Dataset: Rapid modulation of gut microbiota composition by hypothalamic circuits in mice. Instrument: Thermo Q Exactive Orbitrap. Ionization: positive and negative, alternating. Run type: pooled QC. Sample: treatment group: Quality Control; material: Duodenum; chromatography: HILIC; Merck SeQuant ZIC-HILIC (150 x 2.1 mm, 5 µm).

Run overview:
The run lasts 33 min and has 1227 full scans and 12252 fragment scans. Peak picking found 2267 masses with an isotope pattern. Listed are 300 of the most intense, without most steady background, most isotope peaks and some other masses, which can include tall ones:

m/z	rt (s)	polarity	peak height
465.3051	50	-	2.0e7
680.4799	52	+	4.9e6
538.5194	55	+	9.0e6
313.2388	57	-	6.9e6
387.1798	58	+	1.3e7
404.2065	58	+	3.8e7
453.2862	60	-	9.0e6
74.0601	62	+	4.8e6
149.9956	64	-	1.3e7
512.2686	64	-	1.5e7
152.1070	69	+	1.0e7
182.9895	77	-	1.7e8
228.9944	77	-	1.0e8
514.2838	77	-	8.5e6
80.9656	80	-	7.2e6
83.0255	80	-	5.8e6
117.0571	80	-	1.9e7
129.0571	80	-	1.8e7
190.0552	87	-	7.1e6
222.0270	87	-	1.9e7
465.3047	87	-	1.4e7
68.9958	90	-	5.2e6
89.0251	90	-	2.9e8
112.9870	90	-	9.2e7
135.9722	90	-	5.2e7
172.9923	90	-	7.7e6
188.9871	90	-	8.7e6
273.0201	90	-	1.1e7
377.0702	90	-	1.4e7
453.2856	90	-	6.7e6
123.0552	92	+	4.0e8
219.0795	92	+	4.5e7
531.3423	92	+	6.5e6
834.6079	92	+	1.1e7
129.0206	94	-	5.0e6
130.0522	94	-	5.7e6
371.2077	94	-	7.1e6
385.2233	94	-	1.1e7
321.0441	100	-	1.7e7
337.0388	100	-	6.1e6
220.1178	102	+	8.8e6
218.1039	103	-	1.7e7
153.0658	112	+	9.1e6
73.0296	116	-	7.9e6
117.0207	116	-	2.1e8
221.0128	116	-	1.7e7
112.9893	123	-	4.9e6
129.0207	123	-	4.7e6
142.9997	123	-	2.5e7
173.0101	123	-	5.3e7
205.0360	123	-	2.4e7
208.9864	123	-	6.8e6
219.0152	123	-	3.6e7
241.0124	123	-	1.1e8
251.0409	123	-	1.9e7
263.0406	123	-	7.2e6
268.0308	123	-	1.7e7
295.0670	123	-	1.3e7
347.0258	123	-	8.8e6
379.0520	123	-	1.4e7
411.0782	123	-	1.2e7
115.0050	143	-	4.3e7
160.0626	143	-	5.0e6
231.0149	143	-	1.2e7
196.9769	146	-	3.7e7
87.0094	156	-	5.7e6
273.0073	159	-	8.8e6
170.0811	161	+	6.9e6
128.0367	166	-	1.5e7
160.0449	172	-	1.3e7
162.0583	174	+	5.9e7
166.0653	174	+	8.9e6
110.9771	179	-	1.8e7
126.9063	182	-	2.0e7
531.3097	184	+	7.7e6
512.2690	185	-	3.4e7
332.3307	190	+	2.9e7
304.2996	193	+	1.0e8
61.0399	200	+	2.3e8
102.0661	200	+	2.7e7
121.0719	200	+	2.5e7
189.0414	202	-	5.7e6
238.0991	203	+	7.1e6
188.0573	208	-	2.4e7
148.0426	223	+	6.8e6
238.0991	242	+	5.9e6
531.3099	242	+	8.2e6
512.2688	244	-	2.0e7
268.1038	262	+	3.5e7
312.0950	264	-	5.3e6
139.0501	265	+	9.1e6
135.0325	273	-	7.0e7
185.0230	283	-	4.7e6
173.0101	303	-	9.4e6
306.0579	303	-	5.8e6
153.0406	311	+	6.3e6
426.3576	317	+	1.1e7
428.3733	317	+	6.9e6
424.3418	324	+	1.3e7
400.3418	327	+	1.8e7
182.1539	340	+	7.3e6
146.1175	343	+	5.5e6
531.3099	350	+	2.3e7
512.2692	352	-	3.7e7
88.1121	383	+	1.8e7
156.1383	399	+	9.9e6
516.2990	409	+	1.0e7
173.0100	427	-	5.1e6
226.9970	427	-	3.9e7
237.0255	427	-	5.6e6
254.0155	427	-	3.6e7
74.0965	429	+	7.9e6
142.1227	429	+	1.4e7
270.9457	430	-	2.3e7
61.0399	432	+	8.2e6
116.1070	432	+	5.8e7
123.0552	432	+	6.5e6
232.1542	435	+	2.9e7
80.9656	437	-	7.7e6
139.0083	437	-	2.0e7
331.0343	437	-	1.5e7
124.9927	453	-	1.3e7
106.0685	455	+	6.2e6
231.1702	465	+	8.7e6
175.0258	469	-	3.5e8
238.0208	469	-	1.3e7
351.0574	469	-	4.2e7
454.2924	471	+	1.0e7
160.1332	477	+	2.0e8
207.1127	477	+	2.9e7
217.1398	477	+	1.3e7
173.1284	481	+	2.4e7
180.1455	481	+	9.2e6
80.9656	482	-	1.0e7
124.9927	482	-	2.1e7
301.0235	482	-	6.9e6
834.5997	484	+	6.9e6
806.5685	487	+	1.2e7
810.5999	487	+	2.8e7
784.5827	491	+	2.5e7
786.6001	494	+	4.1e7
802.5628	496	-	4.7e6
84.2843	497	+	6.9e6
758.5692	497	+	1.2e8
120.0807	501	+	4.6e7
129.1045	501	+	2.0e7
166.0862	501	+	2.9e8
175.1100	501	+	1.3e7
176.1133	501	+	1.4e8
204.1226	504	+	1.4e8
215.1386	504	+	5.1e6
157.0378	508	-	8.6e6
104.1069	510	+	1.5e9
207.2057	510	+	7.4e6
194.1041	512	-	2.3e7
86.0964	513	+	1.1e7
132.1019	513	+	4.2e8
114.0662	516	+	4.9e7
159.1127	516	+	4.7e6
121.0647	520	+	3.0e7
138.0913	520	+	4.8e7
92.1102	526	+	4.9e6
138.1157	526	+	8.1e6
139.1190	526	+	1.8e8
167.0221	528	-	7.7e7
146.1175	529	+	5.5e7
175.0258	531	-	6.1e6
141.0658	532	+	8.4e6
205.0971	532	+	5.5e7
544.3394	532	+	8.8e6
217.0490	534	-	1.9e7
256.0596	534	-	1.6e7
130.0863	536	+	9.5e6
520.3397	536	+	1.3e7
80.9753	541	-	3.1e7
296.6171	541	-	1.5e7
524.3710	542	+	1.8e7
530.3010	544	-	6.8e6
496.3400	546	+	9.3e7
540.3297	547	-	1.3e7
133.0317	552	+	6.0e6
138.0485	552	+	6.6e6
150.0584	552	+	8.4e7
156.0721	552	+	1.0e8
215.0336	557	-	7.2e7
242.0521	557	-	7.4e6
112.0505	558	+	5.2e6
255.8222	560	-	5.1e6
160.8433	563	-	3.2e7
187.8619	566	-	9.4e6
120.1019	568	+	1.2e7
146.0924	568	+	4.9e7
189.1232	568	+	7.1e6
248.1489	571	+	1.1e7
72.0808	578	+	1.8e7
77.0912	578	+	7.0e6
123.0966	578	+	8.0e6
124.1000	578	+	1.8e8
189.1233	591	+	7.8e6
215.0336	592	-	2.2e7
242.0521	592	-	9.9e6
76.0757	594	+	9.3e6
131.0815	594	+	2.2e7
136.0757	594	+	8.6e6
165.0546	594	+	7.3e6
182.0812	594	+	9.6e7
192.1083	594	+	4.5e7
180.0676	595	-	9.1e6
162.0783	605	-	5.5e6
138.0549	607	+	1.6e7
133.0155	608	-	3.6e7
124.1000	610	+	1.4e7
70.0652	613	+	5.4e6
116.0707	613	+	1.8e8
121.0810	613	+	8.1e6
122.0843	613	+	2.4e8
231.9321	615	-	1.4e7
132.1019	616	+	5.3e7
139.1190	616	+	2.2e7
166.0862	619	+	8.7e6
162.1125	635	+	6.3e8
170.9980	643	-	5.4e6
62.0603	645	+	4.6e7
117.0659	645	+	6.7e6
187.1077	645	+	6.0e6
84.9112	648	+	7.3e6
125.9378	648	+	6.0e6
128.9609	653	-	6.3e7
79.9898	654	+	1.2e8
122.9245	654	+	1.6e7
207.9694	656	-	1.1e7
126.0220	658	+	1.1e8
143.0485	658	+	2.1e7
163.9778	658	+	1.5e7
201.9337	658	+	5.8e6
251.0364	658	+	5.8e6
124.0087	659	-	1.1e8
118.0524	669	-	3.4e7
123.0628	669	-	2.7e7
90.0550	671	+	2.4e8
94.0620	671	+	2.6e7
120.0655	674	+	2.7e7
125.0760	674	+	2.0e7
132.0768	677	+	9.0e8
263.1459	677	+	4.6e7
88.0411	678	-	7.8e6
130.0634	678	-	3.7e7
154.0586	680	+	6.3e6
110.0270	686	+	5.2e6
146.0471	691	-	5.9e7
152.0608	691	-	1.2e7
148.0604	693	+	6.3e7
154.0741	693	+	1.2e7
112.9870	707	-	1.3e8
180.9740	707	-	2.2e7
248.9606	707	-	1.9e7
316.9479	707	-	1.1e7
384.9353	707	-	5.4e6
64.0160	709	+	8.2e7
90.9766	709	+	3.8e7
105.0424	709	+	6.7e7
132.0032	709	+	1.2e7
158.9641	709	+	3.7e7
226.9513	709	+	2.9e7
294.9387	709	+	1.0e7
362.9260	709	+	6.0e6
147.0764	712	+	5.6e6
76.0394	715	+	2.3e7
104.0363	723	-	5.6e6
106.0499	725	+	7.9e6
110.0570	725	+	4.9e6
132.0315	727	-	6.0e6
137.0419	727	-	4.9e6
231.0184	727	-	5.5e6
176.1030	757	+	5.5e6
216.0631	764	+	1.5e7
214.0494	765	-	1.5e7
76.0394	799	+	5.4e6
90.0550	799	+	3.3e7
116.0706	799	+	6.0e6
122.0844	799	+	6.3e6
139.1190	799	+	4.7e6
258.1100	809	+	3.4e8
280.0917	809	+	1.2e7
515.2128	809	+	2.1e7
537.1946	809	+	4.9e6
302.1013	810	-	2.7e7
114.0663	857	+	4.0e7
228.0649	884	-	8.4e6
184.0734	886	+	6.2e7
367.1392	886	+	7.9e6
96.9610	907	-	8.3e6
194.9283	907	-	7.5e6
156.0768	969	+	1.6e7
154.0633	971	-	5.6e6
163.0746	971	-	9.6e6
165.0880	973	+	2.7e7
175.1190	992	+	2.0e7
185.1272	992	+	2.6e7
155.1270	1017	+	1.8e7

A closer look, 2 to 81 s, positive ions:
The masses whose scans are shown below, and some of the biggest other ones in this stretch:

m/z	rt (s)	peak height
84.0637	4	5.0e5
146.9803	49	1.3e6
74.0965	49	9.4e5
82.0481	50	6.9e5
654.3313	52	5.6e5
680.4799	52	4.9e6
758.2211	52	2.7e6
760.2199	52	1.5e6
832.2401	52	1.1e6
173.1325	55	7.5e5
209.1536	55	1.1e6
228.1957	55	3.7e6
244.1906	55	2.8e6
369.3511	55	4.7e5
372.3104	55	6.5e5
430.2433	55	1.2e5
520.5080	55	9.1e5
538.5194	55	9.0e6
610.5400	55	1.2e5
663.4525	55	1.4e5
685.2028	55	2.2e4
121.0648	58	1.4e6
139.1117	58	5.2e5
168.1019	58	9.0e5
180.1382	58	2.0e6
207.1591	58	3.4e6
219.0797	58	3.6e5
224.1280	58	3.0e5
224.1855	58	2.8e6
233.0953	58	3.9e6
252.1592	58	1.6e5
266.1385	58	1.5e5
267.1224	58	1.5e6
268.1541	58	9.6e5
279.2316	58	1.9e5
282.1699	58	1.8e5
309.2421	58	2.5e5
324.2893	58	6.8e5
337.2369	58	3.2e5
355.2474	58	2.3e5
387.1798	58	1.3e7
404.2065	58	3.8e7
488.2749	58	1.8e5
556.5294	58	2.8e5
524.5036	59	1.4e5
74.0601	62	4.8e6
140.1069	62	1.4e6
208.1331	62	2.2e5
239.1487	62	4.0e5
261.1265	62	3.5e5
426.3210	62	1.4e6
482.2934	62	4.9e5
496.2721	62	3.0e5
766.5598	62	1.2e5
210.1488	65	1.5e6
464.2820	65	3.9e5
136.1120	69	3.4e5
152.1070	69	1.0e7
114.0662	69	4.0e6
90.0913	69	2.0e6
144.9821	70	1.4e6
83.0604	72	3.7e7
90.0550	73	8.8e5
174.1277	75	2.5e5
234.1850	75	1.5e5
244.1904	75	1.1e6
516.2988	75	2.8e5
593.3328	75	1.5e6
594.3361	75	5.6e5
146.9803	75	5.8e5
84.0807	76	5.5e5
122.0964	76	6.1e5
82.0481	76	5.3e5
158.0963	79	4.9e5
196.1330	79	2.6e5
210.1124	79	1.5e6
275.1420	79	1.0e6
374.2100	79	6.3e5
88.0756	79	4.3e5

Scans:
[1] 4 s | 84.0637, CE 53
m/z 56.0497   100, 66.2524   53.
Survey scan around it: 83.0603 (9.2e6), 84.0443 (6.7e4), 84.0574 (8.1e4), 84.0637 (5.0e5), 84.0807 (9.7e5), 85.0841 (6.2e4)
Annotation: The ion is C4H7N2+. The selected precursor is its M+1 isotope peak. (p = 0.98) The spectrum may be mixed.

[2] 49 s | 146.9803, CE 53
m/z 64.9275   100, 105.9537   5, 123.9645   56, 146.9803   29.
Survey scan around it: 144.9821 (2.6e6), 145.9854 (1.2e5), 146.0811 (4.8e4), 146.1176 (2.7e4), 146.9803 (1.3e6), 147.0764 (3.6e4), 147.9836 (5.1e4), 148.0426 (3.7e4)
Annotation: Reads as inorganic or metal-containing ion. (p = 0.80)

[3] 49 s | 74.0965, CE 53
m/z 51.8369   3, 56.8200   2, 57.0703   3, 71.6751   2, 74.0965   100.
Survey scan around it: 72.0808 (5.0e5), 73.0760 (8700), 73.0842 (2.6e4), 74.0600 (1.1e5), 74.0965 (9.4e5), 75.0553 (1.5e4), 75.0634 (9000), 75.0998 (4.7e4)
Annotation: The ion is C4H12N+. This scan alone may not settle the call.

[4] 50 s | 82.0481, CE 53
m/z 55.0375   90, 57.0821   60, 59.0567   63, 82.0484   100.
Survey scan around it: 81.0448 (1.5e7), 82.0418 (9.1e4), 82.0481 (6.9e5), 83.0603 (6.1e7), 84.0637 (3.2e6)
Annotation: The ion is C4H5N2+. The selected precursor is its M+1 isotope peak.

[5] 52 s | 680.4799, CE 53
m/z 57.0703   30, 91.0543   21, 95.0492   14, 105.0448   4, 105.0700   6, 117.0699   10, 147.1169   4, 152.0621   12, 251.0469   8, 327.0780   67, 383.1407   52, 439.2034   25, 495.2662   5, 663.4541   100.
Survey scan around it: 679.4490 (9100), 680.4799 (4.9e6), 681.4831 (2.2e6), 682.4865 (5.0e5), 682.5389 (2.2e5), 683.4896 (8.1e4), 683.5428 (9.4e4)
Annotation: Likely Tris(2,4-di-tert-butylphenyl)phosphate, CC(C)(C)c1ccc(OP(=O)(Oc2ccc(C(C)(C)C)cc2C(C)(C)C)Oc2ccc(C(C)(C)C)cc2C(C)(C)C)c(C(C)(C)C)c1 or a close isomer (C42H63O4P, [M+NH4]+). (p = 0.71). Class: Organic phosphoric acids and derivatives.
Fragment ions: 663.4541 = C42H64O4P+ loss of NH3; 495.2662 = C30H40O4P+; 439.2034 = C26H32O4P+; 383.1407 = C22H24O4P+; 327.0780 = C18H16O4P+; 251.0469 = C12H12O4P+; 147.1169 = C11H15+; 117.0699 = C9H9+; 105.0700 = C8H9+; 95.0492 = C6H7O+; 91.0543 = C7H7+; 57.0703 = C4H9+
Possible structures for C42H63O4P [M+NH4]+ (probability): Tris(2,4-di-tert-butylphenyl)phosphate, CC(C)(C)c1ccc(OP(=O)(Oc2ccc(C(C)(C)C)cc2C(C)(C)C)Oc2ccc(C(C)(C)C)cc2C(C)(C)C)c(C(C)(C)C)c1 (0.34); tris(3,5-ditert-butylphenyl) phosphate, CC(C)(C)c1cc(OP(=O)(Oc2cc(C(C)(C)C)cc(C(C)(C)C)c2)Oc2cc(C(C)(C)C)cc(C(C)(C)C)c2)cc(C(C)(C)C)c1 (0.06); tris[4-(2,4,4-trimethylpentan-2-yl)phenyl] phosphate, CC(C)(C)CC(C)(C)c1ccc(OP(=O)(Oc2ccc(C(C)(C)CC(C)(C)C)cc2)Oc2ccc(C(C)(C)CC(C)(C)C)cc2)cc1 (0.05); tris(3,4-ditert-butylphenyl) phosphate, CC(C)(C)c1ccc(OP(=O)(Oc2ccc(C(C)(C)C)c(C(C)(C)C)c2)Oc2ccc(C(C)(C)C)c(C(C)(C)C)c2)cc1C(C)(C)C (0.03); not listed (0.52)

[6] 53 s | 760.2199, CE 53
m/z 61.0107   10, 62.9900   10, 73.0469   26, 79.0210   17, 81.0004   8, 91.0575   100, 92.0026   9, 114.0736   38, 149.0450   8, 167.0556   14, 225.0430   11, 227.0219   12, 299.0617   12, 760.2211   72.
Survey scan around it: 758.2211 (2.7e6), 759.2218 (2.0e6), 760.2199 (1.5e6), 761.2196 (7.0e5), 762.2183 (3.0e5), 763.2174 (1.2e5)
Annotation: Unassigned.

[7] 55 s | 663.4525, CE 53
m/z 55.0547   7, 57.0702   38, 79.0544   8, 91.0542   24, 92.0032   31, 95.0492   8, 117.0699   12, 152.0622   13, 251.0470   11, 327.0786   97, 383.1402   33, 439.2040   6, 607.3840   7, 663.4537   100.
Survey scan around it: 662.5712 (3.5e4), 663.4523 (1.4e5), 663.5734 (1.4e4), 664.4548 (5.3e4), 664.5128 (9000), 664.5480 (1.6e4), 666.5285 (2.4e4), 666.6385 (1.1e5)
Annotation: Ion C42H64O4P+, likely [M+H]+ of C42H63O4P; structure open. (p = 0.87). Class: Organic phosphoric acids and derivatives.
Fragment ions: 663.4537 = C42H64O4P+ (precursor); 439.2040 = C26H32O4P+; 383.1402 = C22H24O4P+; 327.0786 = C18H16O4P+; 251.0470 = C12H12O4P+; 152.0622 = C12H8+•; 117.0699 = C9H9+; 95.0492 = C6H7O+; 91.0542 = C7H7+; 79.0544 = C6H7+; 57.0702 = C4H9+; 55.0547 = C4H7+
Possible structures for C42H63O4P [M+H]+ (probability): Tris(2,4-di-tert-butylphenyl)phosphate, CC(C)(C)c1ccc(OP(=O)(Oc2ccc(C(C)(C)C)cc2C(C)(C)C)Oc2ccc(C(C)(C)C)cc2C(C)(C)C)c(C(C)(C)C)c1 (0.24); tris(3,4-ditert-butylphenyl) phosphate, CC(C)(C)c1ccc(OP(=O)(Oc2ccc(C(C)(C)C)c(C(C)(C)C)c2)Oc2ccc(C(C)(C)C)c(C(C)(C)C)c2)cc1C(C)(C)C (0.04); tris[4-(2,4,4-trimethylpentan-2-yl)phenyl] phosphate, CC(C)(C)CC(C)(C)c1ccc(OP(=O)(Oc2ccc(C(C)(C)CC(C)(C)C)cc2)Oc2ccc(C(C)(C)CC(C)(C)C)cc2)cc1 (0.04); tris[2-(2,4,4-trimethylpentan-2-yl)phenyl] phosphate, CC(C)(C)CC(C)(C)c1ccccc1OP(=O)(Oc1ccccc1C(C)(C)CC(C)(C)C)Oc1ccccc1C(C)(C)CC(C)(C)C (0.03); not listed (0.65)

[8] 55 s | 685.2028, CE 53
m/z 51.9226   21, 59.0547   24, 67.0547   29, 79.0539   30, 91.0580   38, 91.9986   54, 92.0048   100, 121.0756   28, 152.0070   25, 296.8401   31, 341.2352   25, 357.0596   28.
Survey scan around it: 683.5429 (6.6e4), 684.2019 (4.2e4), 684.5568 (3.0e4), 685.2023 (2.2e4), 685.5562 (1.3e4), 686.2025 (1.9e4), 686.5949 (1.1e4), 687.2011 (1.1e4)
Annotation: No confident match or formula.

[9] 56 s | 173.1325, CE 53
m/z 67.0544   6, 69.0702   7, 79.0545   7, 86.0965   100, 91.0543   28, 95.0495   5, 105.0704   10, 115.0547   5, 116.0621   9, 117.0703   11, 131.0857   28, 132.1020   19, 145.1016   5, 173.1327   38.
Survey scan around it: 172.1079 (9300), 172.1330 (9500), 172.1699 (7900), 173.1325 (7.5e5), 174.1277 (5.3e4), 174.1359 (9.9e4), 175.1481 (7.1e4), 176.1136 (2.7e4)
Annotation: Losses from the precursor: C3H6 to 131.0857, C4H8 to 117.0703.

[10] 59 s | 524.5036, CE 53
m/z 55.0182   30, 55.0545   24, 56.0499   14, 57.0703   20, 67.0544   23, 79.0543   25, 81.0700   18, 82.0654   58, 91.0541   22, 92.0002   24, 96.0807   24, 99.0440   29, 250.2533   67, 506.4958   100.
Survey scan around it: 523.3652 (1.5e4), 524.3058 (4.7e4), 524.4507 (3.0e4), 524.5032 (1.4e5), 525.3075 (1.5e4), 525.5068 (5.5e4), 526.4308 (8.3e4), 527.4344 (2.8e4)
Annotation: The ion is C33H66NO3+. (p = 1.00). Class: Sphingolipids.
Fragment ions: 250.2533 = C17H32N+; 99.0440 = C5H7O2+; 96.0807 = C6H10N+; 91.0541 = C7H7+; 82.0654 = C5H8N+; 81.0700 = C6H9+; 79.0543 = C6H7+; 67.0544 = C5H7+; 57.0703 = C4H9+; 56.0499 = C3H6N+; 55.0545 = C4H7+; 55.0182 = C3H3O+

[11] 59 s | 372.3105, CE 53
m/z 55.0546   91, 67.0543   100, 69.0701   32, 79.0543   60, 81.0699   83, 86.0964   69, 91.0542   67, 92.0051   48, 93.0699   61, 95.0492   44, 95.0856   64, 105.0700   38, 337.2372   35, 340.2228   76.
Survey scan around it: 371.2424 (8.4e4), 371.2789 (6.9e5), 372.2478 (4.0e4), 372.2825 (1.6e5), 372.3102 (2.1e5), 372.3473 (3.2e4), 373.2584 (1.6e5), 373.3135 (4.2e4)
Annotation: The ion is C21H42NO4+. This scan alone may not settle the call. (p = 0.97) The spectrum may be mixed.
Fragment ions: 105.0700 = C8H9+; 95.0856 = C7H11+; 95.0492 = C6H7O+; 93.0699 = C7H9+; 91.0542 = C7H7+; 81.0699 = C6H9+; 79.0543 = C6H7+; 69.0701 = C5H9+; 67.0543 = C5H7+; 55.0546 = C4H7+

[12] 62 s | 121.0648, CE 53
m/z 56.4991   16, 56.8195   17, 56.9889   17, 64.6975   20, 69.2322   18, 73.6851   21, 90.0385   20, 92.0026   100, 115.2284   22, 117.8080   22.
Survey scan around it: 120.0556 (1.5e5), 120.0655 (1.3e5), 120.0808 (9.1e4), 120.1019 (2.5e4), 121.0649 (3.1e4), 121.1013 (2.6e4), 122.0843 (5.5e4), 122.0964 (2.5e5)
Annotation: Tentative composition C8H9O+. Possibly formed in the source. Some main peaks are unassigned, so the spectrum may be mixed.

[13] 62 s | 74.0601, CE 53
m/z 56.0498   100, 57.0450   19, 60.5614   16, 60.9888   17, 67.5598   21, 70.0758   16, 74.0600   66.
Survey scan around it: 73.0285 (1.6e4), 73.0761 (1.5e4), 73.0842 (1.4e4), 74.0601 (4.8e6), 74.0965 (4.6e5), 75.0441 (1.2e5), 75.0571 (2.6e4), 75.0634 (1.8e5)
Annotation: Ion C3H8NO+, likely [M+H]+ of C3H7NO; structure open. (p = 0.77).
Fragment ions: 74.0600 = C3H8NO+ (precursor); 56.0498 = C3H6N+ loss of H2O
Possible structures for C3H7NO [M+H]+ (probability): Acetone oxime, CC(C)=NO (0.26); Oxazolidine, C1COCN1 (0.03); not listed (0.71)

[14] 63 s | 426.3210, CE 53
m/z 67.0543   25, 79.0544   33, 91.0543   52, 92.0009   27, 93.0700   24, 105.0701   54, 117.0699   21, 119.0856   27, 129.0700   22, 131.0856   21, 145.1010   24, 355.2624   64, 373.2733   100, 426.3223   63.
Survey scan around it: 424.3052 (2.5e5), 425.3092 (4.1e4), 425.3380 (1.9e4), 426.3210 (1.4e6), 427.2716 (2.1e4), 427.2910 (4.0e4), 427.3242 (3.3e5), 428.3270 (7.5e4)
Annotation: Likely cholic acid, CC(CCC(=O)O)C1CCC2C3C(O)CC4CC(O)CCC4(C)C3CC(O)C12C or a close isomer (C24H40O5, [M+NH4]+). (p = 0.82).
Fragment ions: 426.3223 = C24H44NO5+ (precursor); 373.2733 = C24H37O3+ loss of 2 H2O + NH3; 145.1010 = C11H13+; 131.0856 = C10H11+; 129.0700 = C10H9+; 119.0856 = C9H11+; 117.0699 = C9H9+; 105.0701 = C8H9+; 93.0700 = C7H9+; 91.0543 = C7H7+; 79.0544 = C6H7+; 67.0543 = C5H7+
Possible structures for C24H40O5 [M+NH4]+ (probability): cholic acid, CC(CCC(=O)O)C1CCC2C3C(O)CC4CC(O)CCC4(C)C3CC(O)C12C (0.09); avicholic acid, CC(CCC(=O)O)C1C(O)CC2C3C(O)CC4CC(O)CCC4(C)C3CCC21C (0.05); 6a,12a-Dihydroxylithocholic acid, CC(CCC(=O)O)C1CCC2C3CC(O)C4CC(O)CCC4(C)C3CC(O)C12C (0.04); not listed (0.82)

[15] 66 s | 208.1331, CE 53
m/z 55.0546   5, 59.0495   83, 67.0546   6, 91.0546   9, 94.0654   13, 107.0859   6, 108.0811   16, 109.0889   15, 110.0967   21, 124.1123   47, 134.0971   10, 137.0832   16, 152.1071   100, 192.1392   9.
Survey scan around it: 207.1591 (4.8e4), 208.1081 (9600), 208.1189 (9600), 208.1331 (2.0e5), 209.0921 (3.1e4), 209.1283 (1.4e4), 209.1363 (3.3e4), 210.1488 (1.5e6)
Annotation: Tentative composition C12H18NO2+. (p = 0.70).
Fragment ions: 152.1071 = C9H14NO+ loss of C3H4O; 137.0832 = C8H11NO+•; 134.0971 = C9H12N+ loss of C3H6O2; 124.1123 = C8H14N+ loss of C4H4O2; 110.0967 = C7H12N+ loss of C5H6O2; 108.0811 = C7H10N+; 107.0859 = C8H11+; 94.0654 = C6H8N+; 91.0546 = C7H7+; 67.0546 = C5H7+; 59.0495 = C3H7O+; 55.0546 = C4H7+

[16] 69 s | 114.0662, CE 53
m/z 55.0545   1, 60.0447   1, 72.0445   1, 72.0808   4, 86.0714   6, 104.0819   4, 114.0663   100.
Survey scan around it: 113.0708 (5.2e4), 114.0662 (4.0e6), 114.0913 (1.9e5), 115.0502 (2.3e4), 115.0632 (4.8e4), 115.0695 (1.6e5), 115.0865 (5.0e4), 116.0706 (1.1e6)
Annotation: The ion is C4H8N3O+. (p = 1.00).
Fragment ions: 114.0663 = C4H8N3O+ (precursor); 86.0714 = C3H8N3+ loss of CO; 72.0445 = C3H6NO+ loss of CH2N2; 60.0447 = C2H6NO+ loss of C2H2N2

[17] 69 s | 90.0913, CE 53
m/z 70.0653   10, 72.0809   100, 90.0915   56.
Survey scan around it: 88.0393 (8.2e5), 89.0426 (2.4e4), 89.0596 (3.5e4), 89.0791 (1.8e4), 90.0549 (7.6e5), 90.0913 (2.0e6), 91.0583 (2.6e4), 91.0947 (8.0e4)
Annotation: Likely Dimethylethanolamine, CN(C)CCO (C4H11NO, [M+H]+). (p = 0.77). Class: Organonitrogen compounds.
Fragment ions: 90.0915 = C4H12NO+ (precursor); 72.0809 = C4H10N+ loss of H2O
Possible structures for C4H11NO [M+H]+ (probability): Dimethylethanolamine, CN(C)CCO (0.77); not listed (0.23)

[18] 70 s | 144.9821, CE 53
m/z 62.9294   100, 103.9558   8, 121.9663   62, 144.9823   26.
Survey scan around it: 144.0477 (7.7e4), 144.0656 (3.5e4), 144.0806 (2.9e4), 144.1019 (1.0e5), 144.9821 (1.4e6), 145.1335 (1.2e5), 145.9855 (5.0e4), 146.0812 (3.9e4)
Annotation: Reads as inorganic or metal-containing ion. (p = 0.80)

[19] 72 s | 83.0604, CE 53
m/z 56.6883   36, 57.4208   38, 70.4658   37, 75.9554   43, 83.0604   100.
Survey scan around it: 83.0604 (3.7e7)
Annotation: Tentative composition C4H7N2+. This scan alone may not settle the call. Some main peaks are unassigned, so the spectrum may be mixed.

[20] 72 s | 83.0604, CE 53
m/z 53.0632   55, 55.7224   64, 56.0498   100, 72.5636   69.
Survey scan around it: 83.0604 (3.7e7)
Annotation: The ion is C4H7N2+. This scan alone may not settle the call. Some main peaks are unassigned, so the spectrum may be mixed.

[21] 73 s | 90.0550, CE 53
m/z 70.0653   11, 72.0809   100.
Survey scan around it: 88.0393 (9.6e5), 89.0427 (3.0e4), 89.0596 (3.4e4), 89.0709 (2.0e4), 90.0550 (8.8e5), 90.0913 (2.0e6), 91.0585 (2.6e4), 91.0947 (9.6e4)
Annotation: The ion is C3H8NO2+. Some main peaks are unassigned, so the spectrum may be mixed. The spectrum may be mixed.

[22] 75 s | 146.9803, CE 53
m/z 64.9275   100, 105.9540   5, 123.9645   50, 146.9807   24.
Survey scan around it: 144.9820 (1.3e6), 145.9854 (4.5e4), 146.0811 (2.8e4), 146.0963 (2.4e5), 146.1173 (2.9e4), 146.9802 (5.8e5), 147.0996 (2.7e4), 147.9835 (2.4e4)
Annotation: Reads as inorganic or metal-containing ion. (p = 0.80)

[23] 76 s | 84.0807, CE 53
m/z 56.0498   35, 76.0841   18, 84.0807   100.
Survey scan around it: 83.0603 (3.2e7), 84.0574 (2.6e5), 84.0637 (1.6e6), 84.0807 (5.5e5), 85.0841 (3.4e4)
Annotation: Ion C5H10N+, likely [M+H]+ of C5H9N; structure open. This scan alone may not settle the call. (p = 0.71) The spectrum may be mixed.
Fragment ions: 84.0807 = C5H10N+ (precursor); 56.0498 = C3H6N+ loss of C2H4
Possible structures for C5H9N [M+H]+ (probability): Pentanenitrile, CCCCC#N (0.29); 2-Methylbutyronitrile, CCC(C)C#N (0.03); not listed (0.68)

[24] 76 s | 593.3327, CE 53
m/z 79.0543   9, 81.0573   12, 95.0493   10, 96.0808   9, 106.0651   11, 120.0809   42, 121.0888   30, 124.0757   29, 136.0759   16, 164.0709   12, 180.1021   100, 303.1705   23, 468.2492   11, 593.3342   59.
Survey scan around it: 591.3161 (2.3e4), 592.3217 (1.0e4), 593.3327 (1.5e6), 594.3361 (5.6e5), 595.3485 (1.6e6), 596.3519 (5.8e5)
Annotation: Tentatively Urobilinogen, CCC1=C(C)C(Cc2[nH]c(Cc3[nH]c(CC4NC(=O)C(C)=C4CC)c(C)c3CCC(=O)O)c(CCC(=O)O)c2C)NC1=O (C33H44N4O6, [M+H]+). (p = 0.52). Class: Tetrapyrroles and derivatives.
Fragment ions: 593.3342 = C33H45N4O6+ (precursor); 468.2492 = C26H34N3O5+; 303.1705 = C17H23N2O3+; 180.1021 = C10H14NO2+; 164.0709 = C9H10NO2+; 136.0759 = C8H10NO+; 124.0757 = C7H10NO+; 121.0888 = C8H11N+•; 120.0809 = C8H10N+; 106.0651 = C7H8N+; 96.0808 = C6H10N+; 95.0493 = C6H7O+; 79.0543 = C6H7+
Possible structures for C33H44N4O6 [M+H]+ (probability): Urobilinogen, CCC1=C(C)C(Cc2[nH]c(Cc3[nH]c(CC4NC(=O)C(C)=C4CC)c(C)c3CCC(=O)O)c(CCC(=O)O)c2C)NC1=O (0.52); CCC1=C(C)C(Cc2[nH]c(Cc3[nH]c(CC4NC(=O)C(CC)=C4C)c(C)c3CCC(=O)O)c(CCC(=O)O)c2C)NC1=O (0.07); not listed (0.41)

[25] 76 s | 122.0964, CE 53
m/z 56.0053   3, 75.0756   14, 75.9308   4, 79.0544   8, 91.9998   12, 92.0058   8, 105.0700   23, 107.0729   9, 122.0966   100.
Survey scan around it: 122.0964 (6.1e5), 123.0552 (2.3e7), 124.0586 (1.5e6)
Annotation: Ion C8H12N+, likely [M+H]+ of C8H11N; structure open.

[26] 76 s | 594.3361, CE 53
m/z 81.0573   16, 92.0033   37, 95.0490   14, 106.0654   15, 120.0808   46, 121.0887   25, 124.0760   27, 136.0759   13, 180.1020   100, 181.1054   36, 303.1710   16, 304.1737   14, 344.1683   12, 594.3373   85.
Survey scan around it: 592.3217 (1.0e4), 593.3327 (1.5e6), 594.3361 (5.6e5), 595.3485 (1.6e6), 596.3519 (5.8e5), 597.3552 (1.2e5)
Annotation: Ion C33H45N4O6+, likely [M+H]+ of C33H44N4O6; structure open. (p = 0.85) Class: Tetrapyrroles and derivatives. The selected precursor is its M+1 isotope peak.

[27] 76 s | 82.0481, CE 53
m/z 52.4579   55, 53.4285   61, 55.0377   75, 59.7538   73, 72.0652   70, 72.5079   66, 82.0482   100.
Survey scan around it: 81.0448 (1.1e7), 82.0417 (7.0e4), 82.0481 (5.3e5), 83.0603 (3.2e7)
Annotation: The ion is C4H5N2+. The selected precursor is its M+1 isotope peak.

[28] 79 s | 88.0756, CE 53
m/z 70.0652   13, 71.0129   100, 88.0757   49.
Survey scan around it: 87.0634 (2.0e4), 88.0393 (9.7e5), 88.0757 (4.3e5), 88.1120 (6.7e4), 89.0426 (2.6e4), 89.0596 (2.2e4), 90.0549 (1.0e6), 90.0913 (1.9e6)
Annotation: The ion is C4H10NO+. This scan alone may not settle the call. Some main peaks are unassigned, so the spectrum may be mixed. The spectrum may be mixed.

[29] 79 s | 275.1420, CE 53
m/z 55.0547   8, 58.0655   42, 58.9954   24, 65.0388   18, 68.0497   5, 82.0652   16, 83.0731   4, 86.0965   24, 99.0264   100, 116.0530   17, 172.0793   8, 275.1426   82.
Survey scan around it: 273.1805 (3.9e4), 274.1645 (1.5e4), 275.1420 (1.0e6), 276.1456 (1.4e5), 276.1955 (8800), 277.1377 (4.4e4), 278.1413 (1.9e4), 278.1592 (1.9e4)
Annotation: Ion C12H23N2O3S+, likely [M+H]+ of C12H22N2O3S; structure open. (p = 0.87). Class: Carboxylic acids and derivatives.
Fragment ions: 275.1426 = C12H23N2O3S+ (precursor); 172.0793 = C8H14NOS+; 116.0530 = C5H10NS+; 99.0264 = C5H7S+; 86.0965 = C5H12N+; 82.0652 = C5H8N+; 68.0497 = C4H6N+; 65.0388 = C5H5+; 58.9954 = C2H3S+; 58.0655 = C3H8N+; 55.0547 = C4H7+
Possible structures for C12H22N2O3S [M+H]+ (probability): CCC(C)C(NC(=O)C1CSC(C)(C)N1)C(=O)O (in silico) (0.12); CC(C)CC(NC(=O)C1CSC(C)(C)N1)C(=O)O (in silico) (0.06); not listed (0.82)

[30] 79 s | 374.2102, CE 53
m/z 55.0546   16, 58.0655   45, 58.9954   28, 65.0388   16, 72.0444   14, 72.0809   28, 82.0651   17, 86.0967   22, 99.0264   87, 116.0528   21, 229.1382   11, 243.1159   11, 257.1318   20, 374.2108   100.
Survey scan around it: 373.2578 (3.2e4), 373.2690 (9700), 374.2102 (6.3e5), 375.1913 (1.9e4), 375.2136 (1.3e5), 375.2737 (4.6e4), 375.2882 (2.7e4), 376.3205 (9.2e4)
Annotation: Tentative formulas, best first: C17H32N3O4S+ 0.35.

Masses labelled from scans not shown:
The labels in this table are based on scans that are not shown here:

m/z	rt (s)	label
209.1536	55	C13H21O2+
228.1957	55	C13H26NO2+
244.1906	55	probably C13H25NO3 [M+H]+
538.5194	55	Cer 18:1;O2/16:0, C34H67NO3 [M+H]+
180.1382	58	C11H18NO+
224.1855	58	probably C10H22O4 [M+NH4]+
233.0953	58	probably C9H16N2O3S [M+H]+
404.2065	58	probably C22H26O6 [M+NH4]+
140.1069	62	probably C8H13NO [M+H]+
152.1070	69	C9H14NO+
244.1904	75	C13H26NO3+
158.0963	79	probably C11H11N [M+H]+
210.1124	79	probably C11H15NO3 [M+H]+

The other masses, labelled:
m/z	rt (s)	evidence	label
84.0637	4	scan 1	perhaps an isotope peak of C4H7N2+
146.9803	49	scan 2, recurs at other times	probably an inorganic or metal-containing ion (perhaps background, or a peak's tail)
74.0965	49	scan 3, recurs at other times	probably C4H12N+ (perhaps background, or a peak's tail)
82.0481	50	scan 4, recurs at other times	perhaps an isotope peak of C4H5N2+ (perhaps background, or a peak's tail)
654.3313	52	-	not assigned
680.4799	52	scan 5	likely Tris(2,4-di-tert-butylphenyl)phosphate or an isomer, C42H63O4P [M+NH4]+, usually a lab contaminant
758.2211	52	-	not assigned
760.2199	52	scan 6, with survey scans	probably an isotope peak of 758.2211
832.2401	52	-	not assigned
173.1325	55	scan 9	not assigned
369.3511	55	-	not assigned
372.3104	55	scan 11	probably C21H42NO4+ (the spectrum may be mixed)
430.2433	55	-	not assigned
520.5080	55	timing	probably [M+H-H2O]+ of the molecule that gives 538.5194 (Cer 18:1;O2/16:0)
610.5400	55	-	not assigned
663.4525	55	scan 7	probably C42H63O4P [M+H]+
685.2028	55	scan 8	not assigned
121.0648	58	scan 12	tentatively C8H9O+ (the spectrum may be mixed)
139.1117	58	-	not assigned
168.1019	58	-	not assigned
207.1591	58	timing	probably [M+H]+ of the molecule that gives 224.1855 (C10H22O4)
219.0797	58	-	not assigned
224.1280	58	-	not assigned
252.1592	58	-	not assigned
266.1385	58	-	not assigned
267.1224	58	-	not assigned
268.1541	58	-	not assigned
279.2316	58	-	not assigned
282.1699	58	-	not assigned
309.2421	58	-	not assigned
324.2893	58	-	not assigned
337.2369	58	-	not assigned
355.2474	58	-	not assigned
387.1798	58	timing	probably [M+H]+ of the molecule that gives 404.2065 (C22H26O6)
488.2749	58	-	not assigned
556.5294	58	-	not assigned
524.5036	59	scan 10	C33H66NO3+
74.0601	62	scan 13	probably C3H7NO [M+H]+
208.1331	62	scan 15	tentatively C12H18NO2+
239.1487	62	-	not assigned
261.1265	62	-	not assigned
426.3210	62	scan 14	likely cholic acid or an isomer, C24H40O5 [M+NH4]+
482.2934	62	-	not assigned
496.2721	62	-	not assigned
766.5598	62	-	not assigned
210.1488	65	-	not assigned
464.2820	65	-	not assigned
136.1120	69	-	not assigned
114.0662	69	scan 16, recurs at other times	C4H8N3O+ (perhaps background, or a peak's tail)
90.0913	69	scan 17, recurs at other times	likely Dimethylethanolamine, C4H11NO [M+H]+ (perhaps background, or a peak's tail)
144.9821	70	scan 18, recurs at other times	probably an inorganic or metal-containing ion (perhaps background, or a peak's tail)
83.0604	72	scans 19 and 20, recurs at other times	tentatively C4H7N2+ (the spectrum may be mixed) (perhaps background, or a peak's tail)
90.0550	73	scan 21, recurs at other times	probably C3H8NO2+ (the spectrum may be mixed) (perhaps background, or a peak's tail)
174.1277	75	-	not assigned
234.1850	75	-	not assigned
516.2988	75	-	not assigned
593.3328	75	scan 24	tentatively Urobilinogen, C33H44N4O6 [M+H]+
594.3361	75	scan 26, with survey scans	probably an isotope peak of 593.3328
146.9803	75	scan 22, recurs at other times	probably an inorganic or metal-containing ion (perhaps background, or a peak's tail)
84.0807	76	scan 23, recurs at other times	probably C5H9N [M+H]+ (the spectrum may be mixed) (perhaps background, or a peak's tail)
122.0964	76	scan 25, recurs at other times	probably C8H11N [M+H]+ (perhaps background, or a peak's tail)
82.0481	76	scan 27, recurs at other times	perhaps an isotope peak of C4H5N2+ (perhaps background, or a peak's tail)
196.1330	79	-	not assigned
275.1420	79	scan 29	probably C12H22N2O3S [M+H]+
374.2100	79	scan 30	not assigned
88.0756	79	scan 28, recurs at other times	probably C4H10NO+ (the spectrum may be mixed) (perhaps background, or a peak's tail)

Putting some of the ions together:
- At 55 s, 2 masses probably come from one molecule, Cer 18:1;O2/16:0 (C34H67NO3): 538.5194 [M+H]+ and 520.5080 [M+H-H2O]+.
- At 58 s, 2 masses probably come from one molecule, C22H26O6: 404.2065 [M+NH4]+ and 387.1798 [M+H]+.
- At 58 s, 2 masses probably come from one molecule, C10H22O4: 224.1855 [M+NH4]+ and 207.1591 [M+H]+.